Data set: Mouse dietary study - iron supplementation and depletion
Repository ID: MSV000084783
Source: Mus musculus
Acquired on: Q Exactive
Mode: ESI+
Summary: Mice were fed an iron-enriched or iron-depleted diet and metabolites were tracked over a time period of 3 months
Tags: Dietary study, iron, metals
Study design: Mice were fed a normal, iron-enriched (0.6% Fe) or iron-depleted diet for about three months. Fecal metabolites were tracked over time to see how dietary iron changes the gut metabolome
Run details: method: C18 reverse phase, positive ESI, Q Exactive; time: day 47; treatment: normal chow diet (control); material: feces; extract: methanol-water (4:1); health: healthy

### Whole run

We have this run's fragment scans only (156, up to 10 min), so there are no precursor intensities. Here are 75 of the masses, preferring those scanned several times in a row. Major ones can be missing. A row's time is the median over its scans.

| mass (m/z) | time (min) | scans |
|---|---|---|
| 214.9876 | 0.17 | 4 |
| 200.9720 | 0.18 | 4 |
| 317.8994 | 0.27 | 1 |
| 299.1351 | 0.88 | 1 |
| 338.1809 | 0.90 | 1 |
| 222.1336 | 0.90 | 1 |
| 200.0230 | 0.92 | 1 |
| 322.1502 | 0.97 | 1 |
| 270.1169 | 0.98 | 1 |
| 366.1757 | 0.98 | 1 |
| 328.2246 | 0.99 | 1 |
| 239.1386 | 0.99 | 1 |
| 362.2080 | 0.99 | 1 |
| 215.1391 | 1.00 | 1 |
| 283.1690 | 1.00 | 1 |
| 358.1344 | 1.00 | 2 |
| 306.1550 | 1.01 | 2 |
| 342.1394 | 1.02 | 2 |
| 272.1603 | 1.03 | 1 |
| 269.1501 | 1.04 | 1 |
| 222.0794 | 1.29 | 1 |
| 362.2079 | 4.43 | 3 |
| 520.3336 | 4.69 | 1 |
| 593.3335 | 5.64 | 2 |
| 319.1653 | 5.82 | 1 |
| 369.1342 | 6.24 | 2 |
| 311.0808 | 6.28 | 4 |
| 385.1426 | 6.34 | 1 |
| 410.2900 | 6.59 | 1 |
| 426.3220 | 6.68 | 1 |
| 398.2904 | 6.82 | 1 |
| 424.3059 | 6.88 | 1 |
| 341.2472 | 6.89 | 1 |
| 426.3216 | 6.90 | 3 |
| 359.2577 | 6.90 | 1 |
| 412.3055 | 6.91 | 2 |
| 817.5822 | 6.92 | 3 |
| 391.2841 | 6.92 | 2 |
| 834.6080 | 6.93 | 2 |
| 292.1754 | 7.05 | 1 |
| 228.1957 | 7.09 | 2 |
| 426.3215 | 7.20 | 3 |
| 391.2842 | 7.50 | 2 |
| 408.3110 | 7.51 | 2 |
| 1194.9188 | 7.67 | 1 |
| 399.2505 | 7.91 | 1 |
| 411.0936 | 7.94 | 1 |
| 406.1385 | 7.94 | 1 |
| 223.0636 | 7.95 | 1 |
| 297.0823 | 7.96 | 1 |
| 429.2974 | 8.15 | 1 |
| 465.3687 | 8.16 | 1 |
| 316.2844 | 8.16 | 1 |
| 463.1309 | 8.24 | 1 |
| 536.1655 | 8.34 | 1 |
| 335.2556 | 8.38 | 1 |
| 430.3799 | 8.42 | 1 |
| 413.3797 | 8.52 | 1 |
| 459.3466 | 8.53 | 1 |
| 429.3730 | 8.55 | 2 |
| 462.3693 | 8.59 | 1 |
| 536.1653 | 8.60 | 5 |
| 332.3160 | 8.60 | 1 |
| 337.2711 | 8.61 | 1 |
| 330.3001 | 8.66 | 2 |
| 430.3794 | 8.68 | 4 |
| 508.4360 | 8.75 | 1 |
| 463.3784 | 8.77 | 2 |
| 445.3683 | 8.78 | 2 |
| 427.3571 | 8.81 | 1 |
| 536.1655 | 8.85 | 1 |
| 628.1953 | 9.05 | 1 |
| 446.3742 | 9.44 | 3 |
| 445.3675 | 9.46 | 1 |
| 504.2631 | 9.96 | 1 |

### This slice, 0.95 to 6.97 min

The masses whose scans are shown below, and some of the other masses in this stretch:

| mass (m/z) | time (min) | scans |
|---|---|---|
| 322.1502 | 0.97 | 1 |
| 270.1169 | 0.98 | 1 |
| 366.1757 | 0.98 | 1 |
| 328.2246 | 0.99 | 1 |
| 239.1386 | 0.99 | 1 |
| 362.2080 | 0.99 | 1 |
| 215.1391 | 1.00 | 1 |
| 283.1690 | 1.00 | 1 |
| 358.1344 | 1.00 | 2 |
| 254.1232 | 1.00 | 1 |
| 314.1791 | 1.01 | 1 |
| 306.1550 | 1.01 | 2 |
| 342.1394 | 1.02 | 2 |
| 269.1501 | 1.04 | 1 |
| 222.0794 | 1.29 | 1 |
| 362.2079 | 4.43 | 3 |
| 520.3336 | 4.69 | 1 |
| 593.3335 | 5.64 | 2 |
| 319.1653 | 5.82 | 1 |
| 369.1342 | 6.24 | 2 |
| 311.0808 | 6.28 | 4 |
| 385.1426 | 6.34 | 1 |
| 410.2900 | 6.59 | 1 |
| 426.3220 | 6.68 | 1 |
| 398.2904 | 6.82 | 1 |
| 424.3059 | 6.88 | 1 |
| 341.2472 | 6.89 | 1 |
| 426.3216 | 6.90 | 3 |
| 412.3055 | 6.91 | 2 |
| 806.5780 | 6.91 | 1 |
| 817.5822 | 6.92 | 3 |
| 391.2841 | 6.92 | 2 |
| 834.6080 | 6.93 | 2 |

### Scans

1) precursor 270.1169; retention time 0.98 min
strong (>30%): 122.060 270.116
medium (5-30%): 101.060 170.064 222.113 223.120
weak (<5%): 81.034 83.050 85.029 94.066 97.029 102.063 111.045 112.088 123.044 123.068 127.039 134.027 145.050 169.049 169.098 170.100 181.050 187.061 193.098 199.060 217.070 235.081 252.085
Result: Formula candidates: C13H20NO3S+ 0.29. Low-mass fragments fit 127.039 C6H7O3+, 122.060 C7H8NO+, 101.060 C5H9O2+, 97.029 C5H5O2+, 94.066 C6H8N+, 85.029 C4H5O2+, 83.050 C5H7O+.

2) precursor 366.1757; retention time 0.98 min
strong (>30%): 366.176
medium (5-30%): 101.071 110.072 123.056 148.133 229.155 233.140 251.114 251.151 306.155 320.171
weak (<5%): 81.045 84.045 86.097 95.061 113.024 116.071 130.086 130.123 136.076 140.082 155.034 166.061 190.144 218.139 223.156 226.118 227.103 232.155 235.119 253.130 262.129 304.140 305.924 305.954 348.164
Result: Precursor loses CH2O2 to 320.171, C2H4O2 to 306.155. Low-mass fragments fit 148.133 C7H18NO2+, 140.082 C6H10N3O+, 130.123 C7H16NO+, 130.086 C6H12NO2+, 123.056 C6H7N2O+, 116.071 C5H10NO2+, 113.024 C5H5O3+, 110.072 C5H8N3+, 101.071 C4H9N2O+, 95.061 C5H7N2+, 86.097 C5H12N+, 84.045 C4H6NO+, 81.045 C4H5N2+. Commonly read as 110.072 (histidine immonium), though other structures fit.

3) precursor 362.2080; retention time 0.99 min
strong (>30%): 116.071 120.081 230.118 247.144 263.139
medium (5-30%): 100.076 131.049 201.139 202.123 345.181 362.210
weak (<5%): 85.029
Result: [M+H]+ of C19H27N3O4; a weak lead is Val-Phe-Pro, CC(C)C(N)C(=O)NC(Cc1ccccc1)C(=O)N1CCCC1C(=O)O or something close to it. Confidence 0.52. Likely class: Carboxylic acids and derivatives.
Peaks:
- m/z 362.210 C19H28N3O4+ precursor
- m/z 345.181 C19H25N2O4+ (NH3 lost)
- m/z 263.139 C14H19N2O3+ (C5H9NO lost)
- m/z 247.144 C14H19N2O2+
- m/z 230.118 C14H16NO2+
- m/z 202.123 C13H16NO+
- m/z 201.139 C13H17N2+
- m/z 131.049 C9H7O+
- m/z 120.081 C8H10N+
- m/z 116.071 C5H10NO2+
- m/z 100.076 C5H10NO+

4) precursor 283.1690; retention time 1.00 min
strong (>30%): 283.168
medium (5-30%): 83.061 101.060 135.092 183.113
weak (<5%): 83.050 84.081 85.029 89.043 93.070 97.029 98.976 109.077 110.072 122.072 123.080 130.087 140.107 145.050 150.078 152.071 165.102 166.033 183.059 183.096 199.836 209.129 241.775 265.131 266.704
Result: Low-mass fragments fit 135.092 C8H11N2+, 122.072 C6H8N3+, 110.072 C5H8N3+, 109.077 C6H9N2+, 101.060 C5H9O2+, 97.029 C5H5O2+, 84.081 C5H10N+, 83.061 C4H7N2+, 83.050 C5H7O+.

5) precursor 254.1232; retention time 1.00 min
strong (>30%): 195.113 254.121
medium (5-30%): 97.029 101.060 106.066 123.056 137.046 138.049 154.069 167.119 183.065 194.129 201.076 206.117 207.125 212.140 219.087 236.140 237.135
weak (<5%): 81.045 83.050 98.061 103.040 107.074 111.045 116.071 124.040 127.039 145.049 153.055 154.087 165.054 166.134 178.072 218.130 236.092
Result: Precursor loses H2O + NH3 to 219.087. Low-mass fragments fit 137.046 C5H5N4O+, 124.040 C6H6NO2+, 123.056 C6H7N2O+, 116.071 C5H10NO2+, 106.066 C7H8N+, 103.040 C4H7O3+, 101.060 C5H9O2+, 97.029 C5H5O2+, 83.050 C5H7O+.

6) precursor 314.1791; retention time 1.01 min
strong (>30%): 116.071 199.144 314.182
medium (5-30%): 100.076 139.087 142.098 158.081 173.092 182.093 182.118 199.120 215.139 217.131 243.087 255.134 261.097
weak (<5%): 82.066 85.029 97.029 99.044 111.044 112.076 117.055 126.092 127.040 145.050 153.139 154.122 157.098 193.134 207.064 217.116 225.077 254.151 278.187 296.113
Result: Low-mass fragments fit 173.092 C7H13N2O3+, 142.098 C6H12N3O+, 116.071 C5H10NO2+, 112.076 C6H10NO+, 100.076 C5H10NO+, 82.066 C5H8N+.

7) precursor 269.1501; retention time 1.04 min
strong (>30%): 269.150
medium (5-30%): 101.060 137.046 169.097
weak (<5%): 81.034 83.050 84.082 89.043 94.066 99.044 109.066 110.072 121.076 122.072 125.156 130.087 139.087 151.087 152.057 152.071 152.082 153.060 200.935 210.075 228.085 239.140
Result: Low-mass fragments fit 152.071 C8H10NO2+, 151.087 C8H11N2O+, 122.072 C6H8N3+, 121.076 C7H9N2+, 110.072 C5H8N3+, 101.060 C5H9O2+, 84.082 C5H10N+, 83.050 C5H7O+. Commonly read as 110.072 (histidine immonium), though other structures fit.

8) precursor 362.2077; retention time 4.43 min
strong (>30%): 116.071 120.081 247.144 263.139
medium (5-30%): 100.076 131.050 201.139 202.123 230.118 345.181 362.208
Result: [M+H]+ of C19H27N3O4; a weak lead is Val-Phe-Pro, CC(C)C(N)C(=O)NC(Cc1ccccc1)C(=O)N1CCCC1C(=O)O or something close to it. Confidence 0.52. Likely class: Carboxylic acids and derivatives.
Peaks:
- m/z 362.208 C19H28N3O4+ precursor
- m/z 345.181 C19H25N2O4+ (NH3 lost)
- m/z 263.139 C14H19N2O3+ (C5H9NO lost)
- m/z 247.144 C14H19N2O2+
- m/z 230.118 C14H16NO2+
- m/z 202.123 C13H16NO+
- m/z 201.139 C13H17N2+
- m/z 131.050 C9H7O+
- m/z 120.081 C8H10N+
- m/z 116.071 C5H10NO2+
- m/z 100.076 C5H10NO+

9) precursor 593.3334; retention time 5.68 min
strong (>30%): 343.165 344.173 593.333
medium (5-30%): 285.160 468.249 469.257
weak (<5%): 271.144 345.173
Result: Likely formula C33H44N4O6 ([M+H]+, ion C33H45N4O6+). Confidence 0.74. Likely class: Tetrapyrroles and derivatives.
Peaks:
- m/z 593.333 C33H45N4O6+ precursor
- m/z 468.249 C26H34N3O5+
- m/z 344.173 C19H24N2O4+•
- m/z 343.165 C19H23N2O4+
- m/z 285.160 C17H21N2O2+
Ranked candidates for C33H44N4O6 [M+H]+:
- CCC1=C(C)C(Cc2[nH]c(C=C3N=C(CC4NC(=O)C(C)C4CC)C(C)=C3CCC(=O)O)c(CCC(=O)O)c2C)NC1=O (in silico), p=0.16
- something else, p=0.84

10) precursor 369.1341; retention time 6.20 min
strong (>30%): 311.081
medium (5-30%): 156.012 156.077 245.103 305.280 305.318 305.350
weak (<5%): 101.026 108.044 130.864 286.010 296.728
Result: Formula candidates: C14H21N6O4S+ 0.21. Low-mass fragments fit 156.077 C6H10N3O2+.

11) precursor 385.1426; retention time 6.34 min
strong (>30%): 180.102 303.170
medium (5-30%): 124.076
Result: Formula candidates: C17H25N2O6S+ 0.69. The first would be C17H24N2O6S as [M+H]+. Assuming C17H25N2O6S+: peaks explained: 303.170 C17H23N2O3+, 180.102 C10H14NO2+, 124.076 C7H10NO+.

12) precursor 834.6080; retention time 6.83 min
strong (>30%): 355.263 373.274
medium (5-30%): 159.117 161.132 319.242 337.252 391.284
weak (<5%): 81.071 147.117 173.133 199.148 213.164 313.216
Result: Tentatively Muricholic acid, CC(CCC(=O)O)C1CCC2C3C(O)C(O)C4CC(O)CCC4(C)C3CCC12C (C24H40O5, [2M+NH4]+). Confidence 0.67. Likely class: Steroids and steroid derivatives. Another ion of the same compound would help confirm this.
Peaks:
- m/z 391.284 C24H39O4+
- m/z 373.274 C24H37O3+
- m/z 355.263 C24H35O2+
- m/z 337.252 C24H33O+
- m/z 319.242 C24H31+
- m/z 161.132 C12H17+
- m/z 159.117 C12H15+
- m/z 147.117 C11H15+

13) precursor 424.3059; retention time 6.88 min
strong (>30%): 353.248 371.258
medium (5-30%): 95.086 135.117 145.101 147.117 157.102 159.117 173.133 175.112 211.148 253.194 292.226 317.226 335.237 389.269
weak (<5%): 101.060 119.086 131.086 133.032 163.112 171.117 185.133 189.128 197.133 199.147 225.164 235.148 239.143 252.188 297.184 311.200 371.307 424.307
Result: Tentatively 3-Dehydrocholic acid, CC(CCC(=O)O)C1CCC2C3C(O)CC4CC(=O)CCC4(C)C3CC(O)C12C (C24H38O5, [M+NH4]+). Confidence 0.64. Likely class: Steroids and steroid derivatives.
Peaks:
- m/z 424.307 C24H42NO5+ precursor
- m/z 389.269 C24H37O4+ (H2O + NH3 lost)
- m/z 371.258 C24H35O3+ (2 H2O + NH3 lost)
- m/z 353.248 C24H33O2+
- m/z 335.237 C24H31O+
- m/z 311.200 C21H27O2+
- m/z 211.148 C16H19+
- m/z 197.133 C15H17+
- m/z 185.133 C14H17+
- m/z 175.112 C12H15O+
- m/z 173.133 C13H17+
- m/z 163.112 C11H15O+
- m/z 159.117 C12H15+
- m/z 157.102 C12H13+
- m/z 147.117 C11H15+
- m/z 145.101 C11H13+
- m/z 135.117 C10H15+
- m/z 95.086 C7H11+
Ranked candidates for C24H38O5 [M+NH4]+:
- 3-Dehydrocholic acid, CC(CCC(=O)O)C1CCC2C3C(O)CC4CC(=O)CCC4(C)C3CC(O)C12C, p=0.64
- something else, p=0.36

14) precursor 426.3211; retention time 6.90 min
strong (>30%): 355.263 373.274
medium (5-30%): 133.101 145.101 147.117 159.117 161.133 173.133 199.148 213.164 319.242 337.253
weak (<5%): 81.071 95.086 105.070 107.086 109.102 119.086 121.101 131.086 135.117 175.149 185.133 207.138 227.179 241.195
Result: Elutes with scan 12, and together they fit one molecule, C24H40O5, as [2M+NH4]+ there and [M+NH4]+ here. Likely Muricholic acid, CC(CCC(=O)O)C1CCC2C3C(O)C(O)C4CC(O)CCC4(C)C3CCC12C (C24H40O5, [M+NH4]+). Confidence 0.73. Likely class: Steroids and steroid derivatives.
Peaks:
- m/z 373.274 C24H37O3+ (2 H2O + NH3 lost)
- m/z 355.263 C24H35O2+
- m/z 337.253 C24H33O+
- m/z 213.164 C16H21+
- m/z 207.138 C13H19O2+
- m/z 199.148 C15H19+
- m/z 175.149 C13H19+
- m/z 173.133 C13H17+
- m/z 161.133 C12H17+
- m/z 159.117 C12H15+
- m/z 147.117 C11H15+
- m/z 145.101 C11H13+
- m/z 135.117 C10H15+
- m/z 133.101 C10H13+
- m/z 121.101 C9H13+
- m/z 81.071 C6H9+
Ranked candidates for C24H40O5 [M+NH4]+:
- Muricholic acid, CC(CCC(=O)O)C1CCC2C3C(O)C(O)C4CC(O)CCC4(C)C3CCC12C, p=0.73
- CC(CCC(=O)O)C1CCC2C3C(O)CC4CC(O)CCC4(C)C3C(O)CC12C, p=0.05
- something else, p=0.22

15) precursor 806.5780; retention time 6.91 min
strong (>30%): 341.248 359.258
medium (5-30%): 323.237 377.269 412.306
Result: [2M+NH4]+ of C23H38O5; probably Norcholic acid, CC(CC(=O)O)C1CCC2C3C(O)CC4CC(O)CCC4(C)C3CC(O)C12C or a near isomer. Confidence 0.83. Likely class: Steroids and steroid derivatives. Another ion of the same compound would help confirm this.
Peaks:
- m/z 412.306 C23H42NO5+
- m/z 377.269 C23H37O4+
- m/z 359.258 C23H35O3+
- m/z 341.248 C23H33O2+
- m/z 323.237 C23H31O+

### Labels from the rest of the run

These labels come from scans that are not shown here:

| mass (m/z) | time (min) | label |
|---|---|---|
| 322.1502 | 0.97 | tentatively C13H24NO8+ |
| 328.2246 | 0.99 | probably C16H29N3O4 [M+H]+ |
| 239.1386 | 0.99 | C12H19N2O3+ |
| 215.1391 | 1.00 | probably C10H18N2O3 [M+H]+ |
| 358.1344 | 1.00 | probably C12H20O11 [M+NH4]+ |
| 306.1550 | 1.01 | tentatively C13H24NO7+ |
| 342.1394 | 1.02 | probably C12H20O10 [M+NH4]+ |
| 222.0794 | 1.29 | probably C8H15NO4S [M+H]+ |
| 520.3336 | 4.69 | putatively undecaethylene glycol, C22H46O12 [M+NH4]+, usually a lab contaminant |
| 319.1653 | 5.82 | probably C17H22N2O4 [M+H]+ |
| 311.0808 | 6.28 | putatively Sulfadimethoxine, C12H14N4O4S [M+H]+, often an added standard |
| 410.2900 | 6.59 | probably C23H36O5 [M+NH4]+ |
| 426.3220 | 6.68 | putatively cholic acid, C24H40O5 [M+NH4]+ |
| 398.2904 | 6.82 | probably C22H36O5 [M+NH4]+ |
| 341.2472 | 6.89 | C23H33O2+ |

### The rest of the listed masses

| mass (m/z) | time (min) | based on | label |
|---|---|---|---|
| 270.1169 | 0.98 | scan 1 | unassigned |
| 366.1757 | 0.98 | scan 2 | unassigned |
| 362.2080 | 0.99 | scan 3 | tentatively Val-Phe-Pro or an isomer, C19H27N3O4 [M+H]+ |
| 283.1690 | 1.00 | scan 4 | unassigned |
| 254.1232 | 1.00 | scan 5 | unassigned |
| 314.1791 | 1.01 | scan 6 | unassigned |
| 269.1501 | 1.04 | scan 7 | unassigned |
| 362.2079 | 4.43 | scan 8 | tentatively Val-Phe-Pro or an isomer, C19H27N3O4 [M+H]+ |
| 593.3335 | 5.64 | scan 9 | probably C33H44N4O6 [M+H]+ |
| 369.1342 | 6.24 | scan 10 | unassigned |
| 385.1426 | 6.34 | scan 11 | unassigned |
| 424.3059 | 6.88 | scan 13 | tentatively 3-Dehydrocholic acid, C24H38O5 [M+NH4]+ |
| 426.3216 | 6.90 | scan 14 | likely Muricholic acid, C24H40O5 [M+NH4]+ |
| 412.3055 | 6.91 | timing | probably [M+NH4]+ of the molecule that gives 806.5780 (likely Norcholic acid or an isomer) |
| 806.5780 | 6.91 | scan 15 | likely Norcholic acid or an isomer, C23H38O5 [2M+NH4]+ |
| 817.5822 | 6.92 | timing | probably [2M+H]+ of the molecule that gives 426.3216 (likely Muricholic acid) |
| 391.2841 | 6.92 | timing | probably [M+H-H2O]+ of the molecule that gives 426.3216 (likely Muricholic acid) |
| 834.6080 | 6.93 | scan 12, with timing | probably [2M+NH4]+ of the molecule that gives 426.3216 (likely Muricholic acid) |

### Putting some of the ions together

- At 6.90 min, 4 masses probably come from one molecule, likely Muricholic acid (C24H40O5): 426.3216 [M+NH4]+, 391.2841 [M+H-H2O]+, 817.5822 [2M+H]+ and 834.6080 [2M+NH4]+.
- At 6.91 min, 2 masses probably come from one molecule, likely Norcholic acid or an isomer (C23H38O5): 806.5780 [2M+NH4]+ and 412.3055 [M+NH4]+.